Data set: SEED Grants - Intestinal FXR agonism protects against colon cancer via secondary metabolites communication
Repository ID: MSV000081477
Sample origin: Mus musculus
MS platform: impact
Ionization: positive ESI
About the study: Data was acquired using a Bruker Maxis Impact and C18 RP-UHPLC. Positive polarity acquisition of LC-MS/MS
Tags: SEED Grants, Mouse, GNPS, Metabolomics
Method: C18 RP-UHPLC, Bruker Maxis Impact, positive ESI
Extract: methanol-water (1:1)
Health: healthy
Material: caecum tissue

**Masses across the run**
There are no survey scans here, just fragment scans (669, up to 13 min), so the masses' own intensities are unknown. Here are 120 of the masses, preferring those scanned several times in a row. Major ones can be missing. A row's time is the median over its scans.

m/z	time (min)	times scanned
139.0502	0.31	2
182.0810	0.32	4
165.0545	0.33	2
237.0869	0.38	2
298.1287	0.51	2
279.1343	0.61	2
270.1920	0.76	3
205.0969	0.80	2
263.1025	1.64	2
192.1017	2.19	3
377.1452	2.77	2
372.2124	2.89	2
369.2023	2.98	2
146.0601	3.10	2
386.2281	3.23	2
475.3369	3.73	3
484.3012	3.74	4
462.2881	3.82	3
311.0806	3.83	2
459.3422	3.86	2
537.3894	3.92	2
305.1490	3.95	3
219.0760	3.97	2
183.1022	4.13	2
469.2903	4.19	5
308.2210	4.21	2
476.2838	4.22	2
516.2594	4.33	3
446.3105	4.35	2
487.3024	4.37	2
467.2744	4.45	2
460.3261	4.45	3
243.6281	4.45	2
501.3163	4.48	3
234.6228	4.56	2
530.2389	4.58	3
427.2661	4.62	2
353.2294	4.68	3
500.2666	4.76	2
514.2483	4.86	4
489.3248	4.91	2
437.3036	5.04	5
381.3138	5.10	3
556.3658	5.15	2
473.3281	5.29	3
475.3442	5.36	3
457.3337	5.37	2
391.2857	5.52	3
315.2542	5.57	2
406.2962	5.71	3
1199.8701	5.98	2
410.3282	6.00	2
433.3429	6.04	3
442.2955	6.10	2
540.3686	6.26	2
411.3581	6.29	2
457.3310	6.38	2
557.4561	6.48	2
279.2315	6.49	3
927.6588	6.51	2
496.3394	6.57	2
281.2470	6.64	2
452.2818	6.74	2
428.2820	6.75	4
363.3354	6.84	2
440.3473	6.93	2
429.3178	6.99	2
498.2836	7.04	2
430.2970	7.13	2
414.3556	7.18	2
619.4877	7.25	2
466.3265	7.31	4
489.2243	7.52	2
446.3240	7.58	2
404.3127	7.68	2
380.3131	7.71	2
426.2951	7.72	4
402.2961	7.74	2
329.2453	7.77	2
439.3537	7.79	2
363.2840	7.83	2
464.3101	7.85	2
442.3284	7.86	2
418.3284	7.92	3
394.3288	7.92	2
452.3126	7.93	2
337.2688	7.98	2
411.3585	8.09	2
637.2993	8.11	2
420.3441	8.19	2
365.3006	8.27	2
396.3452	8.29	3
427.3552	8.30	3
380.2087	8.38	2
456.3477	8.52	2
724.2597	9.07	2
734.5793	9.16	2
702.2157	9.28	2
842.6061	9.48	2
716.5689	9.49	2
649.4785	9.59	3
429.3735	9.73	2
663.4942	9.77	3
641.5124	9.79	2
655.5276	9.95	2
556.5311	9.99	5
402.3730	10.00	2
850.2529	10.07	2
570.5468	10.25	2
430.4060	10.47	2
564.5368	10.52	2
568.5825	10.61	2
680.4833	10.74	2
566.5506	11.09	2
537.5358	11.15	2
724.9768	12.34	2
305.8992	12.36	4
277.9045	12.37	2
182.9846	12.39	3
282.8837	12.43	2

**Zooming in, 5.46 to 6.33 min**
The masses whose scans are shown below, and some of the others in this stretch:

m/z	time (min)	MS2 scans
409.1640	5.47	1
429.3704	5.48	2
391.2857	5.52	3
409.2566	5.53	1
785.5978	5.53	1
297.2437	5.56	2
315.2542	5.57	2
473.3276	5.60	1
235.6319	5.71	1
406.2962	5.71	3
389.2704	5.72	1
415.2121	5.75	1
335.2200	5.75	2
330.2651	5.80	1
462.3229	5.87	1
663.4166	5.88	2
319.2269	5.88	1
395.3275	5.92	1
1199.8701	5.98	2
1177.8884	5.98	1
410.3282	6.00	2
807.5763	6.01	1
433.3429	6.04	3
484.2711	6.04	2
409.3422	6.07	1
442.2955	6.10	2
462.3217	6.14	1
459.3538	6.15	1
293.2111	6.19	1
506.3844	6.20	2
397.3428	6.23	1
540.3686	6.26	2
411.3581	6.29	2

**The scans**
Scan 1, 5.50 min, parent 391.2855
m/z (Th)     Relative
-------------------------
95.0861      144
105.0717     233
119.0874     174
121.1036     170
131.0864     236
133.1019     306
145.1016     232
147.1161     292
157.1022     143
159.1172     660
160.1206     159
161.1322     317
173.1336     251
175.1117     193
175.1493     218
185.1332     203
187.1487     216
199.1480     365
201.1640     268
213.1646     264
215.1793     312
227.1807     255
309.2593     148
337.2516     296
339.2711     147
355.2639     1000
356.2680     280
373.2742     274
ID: Likely formula C24H38O4 ([M+H]+, ion C24H39O4+). (p = 0.78). Likely class: Steroids and steroid derivatives.
Assigned peaks: 95.0861 C7H11+; 105.0717 C8H9+; 119.0874 C9H11+; 131.0864 C10H11+; 133.1019 C10H13+; 145.1016 C11H13+; 147.1161 C11H15+; 157.1022 C12H13+; 159.1172 C12H15+; 161.1322 C12H17+; 173.1336 C13H17+; 175.1117 C12H15O+; 175.1493 C13H19+; 185.1332 C14H17+; 187.1487 C14H19+; 199.1480 C15H19+; 201.1640 C15H21+; 213.1646 C16H21+; 215.1793 C16H23+; 227.1807 C17H23+; 309.2593 C23H33+; 337.2516 C24H33O+ loss of 3 H2O; 355.2639 C24H35O2+ loss of 2 H2O; 373.2742 C24H37O3+ loss of H2O
Possible structures (probability): CC(CCC(=O)O)C1CCC2C3CC(=O)C4CC(O)CCC4(C)C3CCC12C as [M+H]+: 16%; 3beta,7beta-Dihydroxychol-5-en-24-oic Acid, CC(CCC(=O)O)C1CCC2C3C(O)C=C4CC(O)CCC4(C)C3CCC12C as [M+H]+: 6%; Muricholic acid, CC(CCC(=O)O)C1CCC2C3C(O)C(O)C4CC(O)CCC4(C)C3CCC12C as [M+H-H2O]+: 4%; 12alpha-hydroxy-3-oxo-5beta-cholan-24-oate, CC(CCC(=O)O)C1CCC2C3CCC4CC(=O)CCC4(C)C3CC(O)C12C as [M+H]+: 4%; something else: 70%

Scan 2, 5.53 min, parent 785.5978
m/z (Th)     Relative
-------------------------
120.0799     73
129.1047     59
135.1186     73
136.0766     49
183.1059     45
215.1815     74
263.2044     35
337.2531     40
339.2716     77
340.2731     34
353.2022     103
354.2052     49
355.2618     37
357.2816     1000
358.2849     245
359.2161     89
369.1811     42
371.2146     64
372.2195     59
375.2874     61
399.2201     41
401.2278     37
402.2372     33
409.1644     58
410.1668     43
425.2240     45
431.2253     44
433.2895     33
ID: Tentative composition C48H81O8+. (p = 0.87).
Assigned peaks: 135.1186 C10H15+; 215.1815 C16H23+; 339.2716 C24H35O+; 357.2816 C24H37O2+; 369.1811 C26H25O2+; 375.2874 C24H39O3+; 399.2201 C24H31O5+; 431.2253 C28H31O4+

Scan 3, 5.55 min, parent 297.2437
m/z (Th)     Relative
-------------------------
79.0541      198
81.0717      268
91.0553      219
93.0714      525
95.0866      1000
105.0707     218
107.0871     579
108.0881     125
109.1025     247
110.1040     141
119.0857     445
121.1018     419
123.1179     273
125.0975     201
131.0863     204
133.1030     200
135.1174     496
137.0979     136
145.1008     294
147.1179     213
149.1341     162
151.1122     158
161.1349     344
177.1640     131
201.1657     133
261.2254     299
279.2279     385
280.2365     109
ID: The ion is C18H33O3+. (p = 0.99).
Assigned peaks: 79.0541 C6H7+; 81.0717 C6H9+; 91.0553 C7H7+; 93.0714 C7H9+; 95.0866 C7H11+; 105.0707 C8H9+; 107.0871 C8H11+; 109.1025 C8H13+; 119.0857 C9H11+; 121.1018 C9H13+; 123.1179 C9H15+; 125.0975 C8H13O+; 131.0863 C10H11+; 133.1030 C10H13+; 135.1174 C10H15+; 137.0979 C9H13O+; 145.1008 C11H13+; 147.1179 C11H15+; 149.1341 C11H17+; 151.1122 C10H15O+; 177.1640 C13H21+; 201.1657 C15H21+

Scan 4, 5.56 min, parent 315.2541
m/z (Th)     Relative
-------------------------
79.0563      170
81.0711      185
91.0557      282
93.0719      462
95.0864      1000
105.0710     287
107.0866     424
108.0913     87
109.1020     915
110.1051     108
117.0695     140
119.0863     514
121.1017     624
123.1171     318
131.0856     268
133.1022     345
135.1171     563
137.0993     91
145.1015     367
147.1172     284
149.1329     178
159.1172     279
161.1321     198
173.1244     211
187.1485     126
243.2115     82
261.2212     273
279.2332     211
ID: Likely formula C18H34O4 ([M+H]+, ion C18H35O4+). (p = 0.88).
Assigned peaks: 81.0711 C6H9+; 91.0557 C7H7+; 95.0864 C7H11+; 105.0710 C8H9+; 107.0866 C8H11+; 109.1020 C8H13+; 117.0695 C9H9+; 119.0863 C9H11+; 121.1017 C9H13+; 123.1171 C9H15+; 131.0856 C10H11+; 133.1022 C10H13+; 135.1171 C10H15+; 145.1015 C11H13+; 147.1172 C11H15+; 149.1329 C11H17+; 159.1172 C12H15+; 161.1321 C12H17+; 243.2115 C18H27+; 261.2212 C18H29O+ loss of 3 H2O; 279.2332 C18H31O2+ loss of 2 H2O
Possible structures for C18H34O4 [M+H]+ (probability): 18-hydroxy-(9,10)-epoxy-octadecanoate, O=C(O)CCCCCCCC1OC1CCCCCCCCO: 11%; something else: 89%

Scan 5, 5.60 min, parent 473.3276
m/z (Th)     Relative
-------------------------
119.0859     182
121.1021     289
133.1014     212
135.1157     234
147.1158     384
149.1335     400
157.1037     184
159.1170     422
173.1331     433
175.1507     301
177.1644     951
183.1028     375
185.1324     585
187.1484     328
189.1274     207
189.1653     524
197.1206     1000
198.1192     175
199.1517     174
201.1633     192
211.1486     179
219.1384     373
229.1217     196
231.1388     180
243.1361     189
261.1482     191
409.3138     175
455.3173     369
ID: Likely formula C29H44O5 ([M+H]+, ion C29H45O5+). (p = 0.86).
Assigned peaks: 119.0859 C9H11+; 121.1021 C9H13+; 133.1014 C10H13+; 135.1157 C10H15+; 147.1158 C11H15+; 149.1335 C11H17+; 159.1170 C12H15+; 173.1331 C13H17+; 177.1644 C13H21+; 183.1028 C10H15O3+; 185.1324 C14H17+; 187.1484 C14H19+; 189.1274 C13H17O+; 189.1653 C14H21+; 201.1633 C15H21+; 211.1486 C16H19+; 219.1384 C14H19O2+; 229.1217 C15H17O2+; 231.1388 C15H19O2+; 243.1361 C16H19O2+; 261.1482 C16H21O3+; 409.3138 C28H41O2+ loss of CH2O2 + H2O; 455.3173 C29H43O4+ loss of H2O

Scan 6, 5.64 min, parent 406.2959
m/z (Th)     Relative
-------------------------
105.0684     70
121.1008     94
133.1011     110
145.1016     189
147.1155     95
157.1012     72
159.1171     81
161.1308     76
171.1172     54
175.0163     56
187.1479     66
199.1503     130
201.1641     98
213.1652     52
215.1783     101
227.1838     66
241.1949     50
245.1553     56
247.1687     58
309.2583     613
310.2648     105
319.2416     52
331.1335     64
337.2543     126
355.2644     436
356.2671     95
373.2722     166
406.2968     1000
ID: Tentative composition C24H40NO4+. (p = 0.76).
Assigned peaks: 105.0684 C8H9+; 121.1008 C9H13+; 133.1011 C10H13+; 145.1016 C11H13+; 147.1155 C11H15+; 157.1012 C12H13+; 159.1171 C12H15+; 161.1308 C12H17+; 171.1172 C13H15+; 187.1479 C14H19+; 199.1503 C15H19+; 201.1641 C15H21+; 213.1652 C16H21+; 215.1783 C16H23+; 241.1949 C18H25+; 245.1553 C16H21O2+; 247.1687 C16H23O2+; 309.2583 C23H33+; 406.2968 precursor

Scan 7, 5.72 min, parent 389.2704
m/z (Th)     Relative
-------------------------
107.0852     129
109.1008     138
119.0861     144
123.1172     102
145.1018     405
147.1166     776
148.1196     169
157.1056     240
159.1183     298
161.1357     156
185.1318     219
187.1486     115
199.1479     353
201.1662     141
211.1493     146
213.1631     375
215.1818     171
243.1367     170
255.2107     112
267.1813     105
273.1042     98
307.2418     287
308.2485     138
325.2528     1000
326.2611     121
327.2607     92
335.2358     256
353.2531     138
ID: Tentatively 3,12-Diketocholanic acid, CC(CCC(=O)O)C1CCC2C3CCC4CC(=O)CCC4(C)C3CC(=O)C12C (C24H36O4, [M+H]+). (p = 0.67). Likely class: Steroids and steroid derivatives.
Assigned peaks: 107.0852 C8H11+; 109.1008 C8H13+; 119.0861 C9H11+; 123.1172 C9H15+; 145.1018 C11H13+; 147.1166 C11H15+; 159.1183 C12H15+; 185.1318 C14H17+; 187.1486 C14H19+; 199.1479 C15H19+; 211.1493 C16H19+; 213.1631 C16H21+; 215.1818 C16H23+; 243.1367 C16H19O2+; 255.2107 C19H27+; 307.2418 C23H31+; 325.2528 C23H33O+ loss of CH2O2 + H2O; 335.2358 C24H31O+ loss of 3 H2O
Possible structures for C24H36O4 [M+H]+ (probability): 3,12-Diketocholanic acid, CC(CCC(=O)O)C1CCC2C3CCC4CC(=O)CCC4(C)C3CC(=O)C12C: 67%; 7,12-Dioxo-5beta-cholan-24-oic acid, CC(CCC(=O)O)C1CCC2C3C(=O)CC4CCCCC4(C)C3CC(=O)C12C: 3%; something else: 30%

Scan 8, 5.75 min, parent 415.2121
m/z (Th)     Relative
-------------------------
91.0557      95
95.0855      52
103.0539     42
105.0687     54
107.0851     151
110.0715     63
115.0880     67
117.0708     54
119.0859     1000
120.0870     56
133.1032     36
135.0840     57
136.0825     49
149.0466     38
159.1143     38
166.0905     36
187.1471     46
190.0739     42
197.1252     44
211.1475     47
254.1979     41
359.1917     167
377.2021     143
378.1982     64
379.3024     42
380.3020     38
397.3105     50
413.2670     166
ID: Tentative composition C24H31O6+. (p = 0.83).
Assigned peaks: 91.0557 C7H7+; 95.0855 C7H11+; 103.0539 C8H7+; 105.0687 C8H9+; 107.0851 C8H11+; 117.0708 C9H9+; 119.0859 C9H11+; 187.1471 C14H19+; 211.1475 C16H19+

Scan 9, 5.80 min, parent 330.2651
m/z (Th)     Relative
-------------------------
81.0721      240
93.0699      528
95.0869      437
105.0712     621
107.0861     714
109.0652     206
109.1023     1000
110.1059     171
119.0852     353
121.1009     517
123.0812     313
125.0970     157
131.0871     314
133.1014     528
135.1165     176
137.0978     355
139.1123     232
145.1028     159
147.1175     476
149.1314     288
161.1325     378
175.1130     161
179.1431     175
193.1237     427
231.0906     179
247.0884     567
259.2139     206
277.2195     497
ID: Tentative composition C18H36NO4+. This scan alone may not settle the call. (p = 0.87).
Assigned peaks: 93.0699 C7H9+; 95.0869 C7H11+; 105.0712 C8H9+; 107.0861 C8H11+; 109.0652 C7H9O+; 109.1023 C8H13+; 119.0852 C9H11+; 121.1009 C9H13+; 123.0812 C8H11O+; 125.0970 C8H13O+; 131.0871 C10H11+; 133.1014 C10H13+; 135.1165 C10H15+; 137.0978 C9H13O+; 139.1123 C9H15O+; 145.1028 C11H13+; 147.1175 C11H15+; 149.1314 C11H17+; 161.1325 C12H17+; 175.1130 C12H15O+; 179.1431 C12H19O+

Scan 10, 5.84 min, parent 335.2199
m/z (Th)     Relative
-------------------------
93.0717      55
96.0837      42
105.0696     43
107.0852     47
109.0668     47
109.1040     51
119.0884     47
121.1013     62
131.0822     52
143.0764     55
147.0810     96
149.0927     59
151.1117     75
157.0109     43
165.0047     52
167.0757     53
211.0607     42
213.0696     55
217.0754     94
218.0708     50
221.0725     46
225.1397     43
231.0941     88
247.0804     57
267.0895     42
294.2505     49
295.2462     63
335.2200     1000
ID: Tentative composition C20H31O4+. This scan alone may not settle the call.

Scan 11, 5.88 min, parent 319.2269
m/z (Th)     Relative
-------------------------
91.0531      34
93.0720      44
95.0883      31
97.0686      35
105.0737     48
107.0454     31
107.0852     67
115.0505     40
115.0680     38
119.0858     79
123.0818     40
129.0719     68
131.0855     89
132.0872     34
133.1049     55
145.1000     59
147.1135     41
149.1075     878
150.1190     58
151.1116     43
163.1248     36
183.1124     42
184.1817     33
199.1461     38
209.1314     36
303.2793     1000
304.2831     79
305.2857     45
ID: Tentative composition C20H31O3+. Some main peaks are unassigned, so the spectrum may be mixed.

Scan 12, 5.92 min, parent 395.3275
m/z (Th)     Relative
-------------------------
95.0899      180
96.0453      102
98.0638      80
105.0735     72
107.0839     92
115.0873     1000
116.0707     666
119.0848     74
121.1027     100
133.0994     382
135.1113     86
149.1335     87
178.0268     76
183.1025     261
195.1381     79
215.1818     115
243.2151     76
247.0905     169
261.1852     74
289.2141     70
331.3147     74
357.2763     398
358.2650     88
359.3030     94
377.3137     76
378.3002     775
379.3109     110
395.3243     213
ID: Likely formula C23H42N2O3 ([M+H]+, ion C23H43N2O3+). (p = 0.92). Likely class: Carboxylic acids and derivatives.
Assigned peaks: 96.0453 C5H6NO+; 107.0839 C8H11+; 115.0873 C5H11N2O+; 116.0707 C5H10NO2+; 119.0848 C9H11+; 121.1027 C9H13+; 133.0994 C10H13+; 135.1113 C5H15N2O2+; 149.1335 C11H17+; 183.1025 C10H15O3+; 195.1381 C12H19O2+; 215.1818 C16H23+; 359.3030 C23H39N2O+ loss of 2 H2O; 377.3137 C23H41N2O2+ loss of H2O; 378.3002 C23H40NO3+ loss of NH3; 395.3243 precursor

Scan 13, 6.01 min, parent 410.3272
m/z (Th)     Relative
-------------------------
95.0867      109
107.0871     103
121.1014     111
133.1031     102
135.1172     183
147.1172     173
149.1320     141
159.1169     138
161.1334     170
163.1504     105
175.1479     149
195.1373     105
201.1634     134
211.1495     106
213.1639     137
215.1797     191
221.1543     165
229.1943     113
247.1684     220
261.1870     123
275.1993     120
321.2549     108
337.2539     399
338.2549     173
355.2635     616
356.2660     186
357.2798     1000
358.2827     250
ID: [M+NH4]+ of C24H40O4; probably ChenoDeoxyCholic acid, CC(CCC(=O)O)C1CCC2C3C(O)CC4CC(O)CCC4(C)C3CCC12C or a near isomer. (p = 0.79). Likely class: Steroids and steroid derivatives.
Assigned peaks: 95.0867 C7H11+; 107.0871 C8H11+; 121.1014 C9H13+; 135.1172 C10H15+; 147.1172 C11H15+; 149.1320 C11H17+; 159.1169 C12H15+; 161.1334 C12H17+; 175.1479 C13H19+; 195.1373 C12H19O2+; 201.1634 C15H21+; 211.1495 C16H19+; 213.1639 C16H21+; 215.1797 C16H23+; 221.1543 C14H21O2+; 321.2549 C24H33+; 357.2798 C24H37O2+ loss of 2 H2O + NH3

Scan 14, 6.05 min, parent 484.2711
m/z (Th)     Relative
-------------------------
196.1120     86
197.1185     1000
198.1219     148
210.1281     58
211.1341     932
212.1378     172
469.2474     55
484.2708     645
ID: Tentative composition C21H43NO9P+. This scan alone may not settle the call. (p = 0.68).
Assigned peaks: 197.1185 C11H17O3+; 210.1281 C15H16N+; 211.1341 C12H19O3+; 484.2708 precursor

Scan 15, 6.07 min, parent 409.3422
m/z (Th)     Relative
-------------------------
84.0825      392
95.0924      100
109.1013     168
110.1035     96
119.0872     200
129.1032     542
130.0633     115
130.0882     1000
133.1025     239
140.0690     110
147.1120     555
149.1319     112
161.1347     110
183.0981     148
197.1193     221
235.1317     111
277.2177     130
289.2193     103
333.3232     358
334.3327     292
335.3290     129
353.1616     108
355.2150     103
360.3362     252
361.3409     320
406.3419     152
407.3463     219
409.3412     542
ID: Likely formula C24H44N2O3 ([M+H]+, ion C24H45N2O3+). (p = 0.76).
Assigned peaks: 84.0825 C5H10N+; 109.1013 C8H13+; 119.0872 C9H11+; 129.1032 C6H13N2O+; 130.0633 C9H8N+; 133.1025 C10H13+; 140.0690 C7H10NO2+; 147.1120 C6H15N2O2+; 149.1319 C11H17+; 277.2177 C18H29O2+; 333.3232 C22H41N2+ loss of C2H4O3; 335.3290 C23H43O+ loss of CH2N2O2; 409.3412 precursor

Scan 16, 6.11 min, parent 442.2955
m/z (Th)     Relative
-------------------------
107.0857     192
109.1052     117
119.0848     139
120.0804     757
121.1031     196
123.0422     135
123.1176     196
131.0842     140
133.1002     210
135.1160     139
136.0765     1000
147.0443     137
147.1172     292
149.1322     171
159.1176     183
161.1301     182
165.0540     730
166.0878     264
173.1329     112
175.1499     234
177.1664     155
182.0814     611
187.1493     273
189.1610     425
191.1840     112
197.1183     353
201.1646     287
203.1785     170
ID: Likely formula C27H39NO4 ([M+H]+, ion C27H40NO4+). (p = 0.74). Likely class: Carboxylic acids and derivatives.
Assigned peaks: 107.0857 C8H11+; 119.0848 C9H11+; 120.0804 C8H10N+; 123.0422 C7H7O2+; 123.1176 C9H15+; 131.0842 C10H11+; 133.1002 C10H13+; 135.1160 C10H15+; 136.0765 C8H10NO+; 147.0443 C9H7O2+; 147.1172 C11H15+; 149.1322 C11H17+; 159.1176 C12H15+; 165.0540 C9H9O3+; 166.0878 C9H12NO2+; 173.1329 C13H17+; 175.1499 C13H19+; 182.0814 C9H12NO3+; 187.1493 C14H19+; 197.1183 C11H17O3+; 201.1646 C15H21+; 203.1785 C15H23+

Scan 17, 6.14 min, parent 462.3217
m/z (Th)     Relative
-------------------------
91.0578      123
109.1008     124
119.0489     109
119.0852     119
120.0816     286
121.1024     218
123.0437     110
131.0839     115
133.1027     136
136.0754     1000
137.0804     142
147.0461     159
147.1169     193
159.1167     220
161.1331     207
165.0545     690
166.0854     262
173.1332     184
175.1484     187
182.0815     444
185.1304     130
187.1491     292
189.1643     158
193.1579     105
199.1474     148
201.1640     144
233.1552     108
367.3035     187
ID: Likely formula C27H43NO5 ([M+H]+, ion C27H44NO5+). (p = 0.76).
Assigned peaks: 109.1008 C8H13+; 119.0489 C8H7O+; 119.0852 C9H11+; 120.0816 C8H10N+; 121.1024 C9H13+; 123.0437 C7H7O2+; 131.0839 C10H11+; 133.1027 C10H13+; 136.0754 C8H10NO+; 147.1169 C11H15+; 159.1167 C12H15+; 161.1331 C12H17+; 165.0545 C9H9O3+; 166.0854 C9H12NO2+; 173.1332 C13H17+; 175.1484 C13H19+; 182.0815 C9H12NO3+; 185.1304 C14H17+; 187.1491 C14H19+; 189.1643 C14H21+; 193.1579 C13H21O+; 199.1474 C15H19+; 201.1640 C15H21+; 233.1552 C15H21O2+; 367.3035 C26H39O+ loss of CH5NO4

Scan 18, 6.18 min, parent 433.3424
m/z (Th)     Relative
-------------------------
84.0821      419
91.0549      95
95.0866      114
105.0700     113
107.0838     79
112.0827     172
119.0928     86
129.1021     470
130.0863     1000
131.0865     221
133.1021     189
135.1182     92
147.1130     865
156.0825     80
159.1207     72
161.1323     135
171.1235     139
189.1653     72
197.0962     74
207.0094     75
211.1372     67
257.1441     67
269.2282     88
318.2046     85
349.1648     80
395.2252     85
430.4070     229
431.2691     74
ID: Likely the lipid FA 20:4 amide of lysine (C26H44N2O3, [M+H]+). (p = 0.88).
Assigned peaks: 84.0821 C5H10N+; 91.0549 C7H7+; 95.0866 C7H11+; 105.0700 C8H9+; 107.0838 C8H11+; 129.1021 C6H13N2O+; 130.0863 C6H12NO2+; 131.0865 C10H11+; 133.1021 C10H13+; 135.1182 C10H15+; 147.1130 C6H15N2O2+; 156.0825 C11H10N+; 161.1323 C12H17+; 189.1653 C14H21+; 197.0962 C14H13O+; 269.2282 C20H29+; 318.2046 C19H28NO3+

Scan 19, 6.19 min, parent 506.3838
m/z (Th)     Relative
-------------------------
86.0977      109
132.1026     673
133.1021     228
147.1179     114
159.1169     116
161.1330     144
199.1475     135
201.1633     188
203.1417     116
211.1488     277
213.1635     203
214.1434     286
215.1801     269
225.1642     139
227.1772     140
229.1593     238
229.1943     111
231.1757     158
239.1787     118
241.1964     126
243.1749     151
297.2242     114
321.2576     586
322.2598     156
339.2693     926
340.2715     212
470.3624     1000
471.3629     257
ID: [M+H]+ of C30H51NO5; probably leucinodeoxycholic acid, CC(C)CC(NC(=O)CCC(C)C1CCC2C3CCC4CC(O)CCC4(C)C3CC(O)C12C)C(=O)O or a near isomer. (p = 0.75). Likely class: Steroids and steroid derivatives.
Assigned peaks: 86.0977 C5H12N+; 132.1026 C6H14NO2+; 133.1021 C10H13+; 147.1179 C11H15+; 159.1169 C12H15+; 161.1330 C12H17+; 199.1475 C15H19+; 201.1633 C15H21+; 203.1417 C14H19O+; 211.1488 C16H19+; 213.1635 C16H21+; 214.1434 C11H20NO3+; 215.1801 C16H23+; 225.1642 C17H21+; 227.1772 C17H23+; 229.1593 C16H21O+; 229.1943 C17H25+; 231.1757 C16H23O+; 239.1787 C18H23+; 241.1964 C18H25+; 243.1749 C17H23O+; 470.3624 C30H48NO3+ loss of 2 H2O

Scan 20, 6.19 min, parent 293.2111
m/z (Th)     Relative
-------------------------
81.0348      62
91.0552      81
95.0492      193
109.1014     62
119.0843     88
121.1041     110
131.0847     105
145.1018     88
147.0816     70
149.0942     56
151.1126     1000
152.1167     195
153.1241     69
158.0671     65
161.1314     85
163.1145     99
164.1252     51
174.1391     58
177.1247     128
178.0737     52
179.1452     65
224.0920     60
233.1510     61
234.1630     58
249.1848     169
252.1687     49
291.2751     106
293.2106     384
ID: Tentative composition C18H29O3+. (p = 0.54).
Assigned peaks: 81.0348 C5H5O+; 91.0552 C7H7+; 95.0492 C6H7O+; 109.1014 C8H13+; 119.0843 C9H11+; 131.0847 C10H11+; 145.1018 C11H13+; 147.0816 C10H11O+; 149.0942 C10H13O+; 151.1126 C10H15O+; 161.1314 C12H17+; 233.1510 C15H21O2+ loss of C3H8O; 249.1848 C16H25O2+ loss of C2H4O; 293.2106 precursor
Possible structures for C18H28O3 [M+H]+ (probability): Mueggelone, CCC=CCC1OC1C=CC1CCCCCCCC(=O)O1: 9%; 12,13(S)-EOTrE, CCC=CCC1OC1=CC=CCCCCCCCC(=O)O: 7%; something else: 84%

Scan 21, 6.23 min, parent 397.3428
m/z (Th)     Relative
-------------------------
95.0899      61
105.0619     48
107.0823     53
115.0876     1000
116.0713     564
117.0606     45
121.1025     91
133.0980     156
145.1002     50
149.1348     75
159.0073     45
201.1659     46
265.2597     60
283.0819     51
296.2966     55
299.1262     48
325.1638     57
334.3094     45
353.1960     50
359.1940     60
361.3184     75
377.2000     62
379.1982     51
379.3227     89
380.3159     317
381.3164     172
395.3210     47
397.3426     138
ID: A weak lead: FA 18:1 amide of ornithine, C23H44N2O3, [M+H]+. (p = 0.66).
Assigned peaks: 107.0823 C3H11N2O2+; 115.0876 C5H11N2O+; 116.0713 C5H10NO2+; 121.1025 C9H13+; 133.0980 C5H13N2O2+; 145.1002 C11H13+; 201.1659 C15H21+; 296.2966 C19H38NO+; 334.3094 C22H40NO+ loss of CH5NO2; 361.3184 C23H41N2O+ loss of 2 H2O; 380.3159 C23H42NO3+ loss of NH3; 397.3426 precursor

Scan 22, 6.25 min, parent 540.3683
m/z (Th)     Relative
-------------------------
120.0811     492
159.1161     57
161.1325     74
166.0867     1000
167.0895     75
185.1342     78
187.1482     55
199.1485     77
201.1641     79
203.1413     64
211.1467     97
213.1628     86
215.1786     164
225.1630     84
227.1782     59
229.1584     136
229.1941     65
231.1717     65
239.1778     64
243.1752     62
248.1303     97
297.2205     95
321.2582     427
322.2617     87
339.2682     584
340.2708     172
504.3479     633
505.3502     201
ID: [M+H]+ of C33H49NO5, probably Phe-DCA, CC(CCC(=O)NC(Cc1ccccc1)C(=O)O)C1CCC2C3CCC4CC(O)CCC4(C)C3CC(O)C12C. (p = 0.73). Likely class: Steroids and steroid derivatives.
Assigned peaks: 120.0811 C8H10N+ phenylalanine immonium; 159.1161 C12H15+; 161.1325 C12H17+; 166.0867 C9H12NO2+ (piece *NC(Cc1ccccc1)C(=O)O); 185.1342 C14H17+; 187.1482 C14H19+; 199.1485 C15H19+; 201.1641 C15H21+; 203.1413 C14H19O+; 211.1467 C16H19+; 213.1628 C16H21+; 215.1786 C16H23+; 225.1630 C17H21+; 227.1782 C17H23+; 229.1584 C16H21O+; 229.1941 C17H25+; 231.1717 C16H23O+; 239.1778 C18H23+; 243.1752 C17H23O+; 248.1303 C14H18NO3+ (piece *C(C)CCC(=O)NC(Cc1ccccc1)C(=O)O); 297.2205 C21H29O+; 321.2582 C24H33+; 339.2682 C24H35O+; 504.3479 C33H46NO3+ loss of 2 H2O
Possible structures for C33H49NO5 [M+H]+ (probability): Phe-DCA, CC(CCC(=O)NC(Cc1ccccc1)C(=O)O)C1CCC2C3CCC4CC(O)CCC4(C)C3CC(O)C12C: 73%; Phenylalanine conjugated chenodeoxycholic acid, CC(CCC(=O)NC(Cc1ccccc1)C(=O)O)C1CCC2C3C(O)CC4CC(O)CCC4(C)C3CCC12C: 4%; something else: 23%

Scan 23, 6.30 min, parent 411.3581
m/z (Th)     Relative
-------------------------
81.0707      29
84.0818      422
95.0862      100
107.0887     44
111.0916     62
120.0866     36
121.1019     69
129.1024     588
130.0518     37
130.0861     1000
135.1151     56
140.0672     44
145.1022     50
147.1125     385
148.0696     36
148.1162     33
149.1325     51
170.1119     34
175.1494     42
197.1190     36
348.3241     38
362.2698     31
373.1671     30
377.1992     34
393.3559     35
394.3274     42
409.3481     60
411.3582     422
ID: Likely the lipid FA 18:1 amide of lysine (C24H46N2O3, [M+H]+). (p = 0.74).
Assigned peaks: 84.0818 C5H10N+; 95.0862 C7H11+; 111.0916 C6H11N2+; 121.1019 C9H13+; 129.1024 C6H13N2O+; 130.0861 C6H12NO2+; 135.1151 C10H15+; 145.1022 C11H13+; 147.1125 C6H15N2O2+; 149.1325 C11H17+; 175.1494 C13H19+; 394.3274 C24H44NO3+ loss of NH3; 411.3582 precursor

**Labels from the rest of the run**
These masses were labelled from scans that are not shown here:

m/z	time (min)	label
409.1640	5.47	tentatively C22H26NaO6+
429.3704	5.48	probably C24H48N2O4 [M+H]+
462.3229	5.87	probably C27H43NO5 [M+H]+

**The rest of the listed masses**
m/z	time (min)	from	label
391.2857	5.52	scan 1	probably C24H38O4 [M+H]+
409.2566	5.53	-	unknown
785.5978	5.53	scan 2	tentatively C48H81O8+
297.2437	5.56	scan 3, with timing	probably [M+H-H2O]+ of the molecule that gives 315.2542 (C18H34O4)
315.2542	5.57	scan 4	probably C18H34O4 [M+H]+
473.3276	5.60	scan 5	probably C29H44O5 [M+H]+
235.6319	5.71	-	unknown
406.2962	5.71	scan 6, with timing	probably [M+NH4]+ of the molecule that gives 389.2704 (tentatively 3,12-Diketocholanic acid)
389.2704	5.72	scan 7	tentatively 3,12-Diketocholanic acid, C24H36O4 [M+H]+
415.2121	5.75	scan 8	tentatively C24H31O6+
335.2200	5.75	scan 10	tentatively C20H31O4+
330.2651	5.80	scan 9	tentatively C18H36NO4+
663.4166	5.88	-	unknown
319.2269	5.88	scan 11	tentatively C20H31O3+ (the spectrum may be mixed)
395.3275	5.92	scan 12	probably C23H42N2O3 [M+H]+
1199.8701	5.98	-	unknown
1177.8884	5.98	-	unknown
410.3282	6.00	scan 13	likely ChenoDeoxyCholic acid or an isomer, C24H40O4 [M+NH4]+
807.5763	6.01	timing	probably [2M+Na]+ of the molecule that gives 410.3282 (likely ChenoDeoxyCholic acid or an isomer)
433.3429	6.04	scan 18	likely FA 20:4 amide of lysine, C26H44N2O3 [M+H]+
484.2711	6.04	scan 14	tentatively C21H43NO9P+
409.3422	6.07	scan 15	probably C24H44N2O3 [M+H]+
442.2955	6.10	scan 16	probably C27H39NO4 [M+H]+
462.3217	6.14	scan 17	probably C27H43NO5 [M+H]+
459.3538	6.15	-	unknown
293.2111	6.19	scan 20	tentatively C18H29O3+
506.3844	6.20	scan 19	likely leucinodeoxycholic acid or an isomer, C30H51NO5 [M+H]+
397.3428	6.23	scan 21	tentatively FA 18:1 amide of ornithine, C23H44N2O3 [M+H]+
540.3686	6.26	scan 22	likely Phe-DCA, C33H49NO5 [M+H]+
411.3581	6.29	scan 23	likely FA 18:1 amide of lysine, C24H46N2O3 [M+H]+

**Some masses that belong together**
- At 5.57 min, 2 masses probably come from one molecule, C18H34O4: 315.2542 [M+H]+ and 297.2437 [M+H-H2O]+.
- At 5.72 min, 2 masses probably come from one molecule, tentatively 3,12-Diketocholanic acid (C24H36O4): 389.2704 [M+H]+ and 406.2962 [M+NH4]+.
- At 6.00 min, 2 masses probably come from one molecule, likely ChenoDeoxyCholic acid or an isomer (C24H40O4): 410.3282 [M+NH4]+ and 807.5763 [2M+Na]+.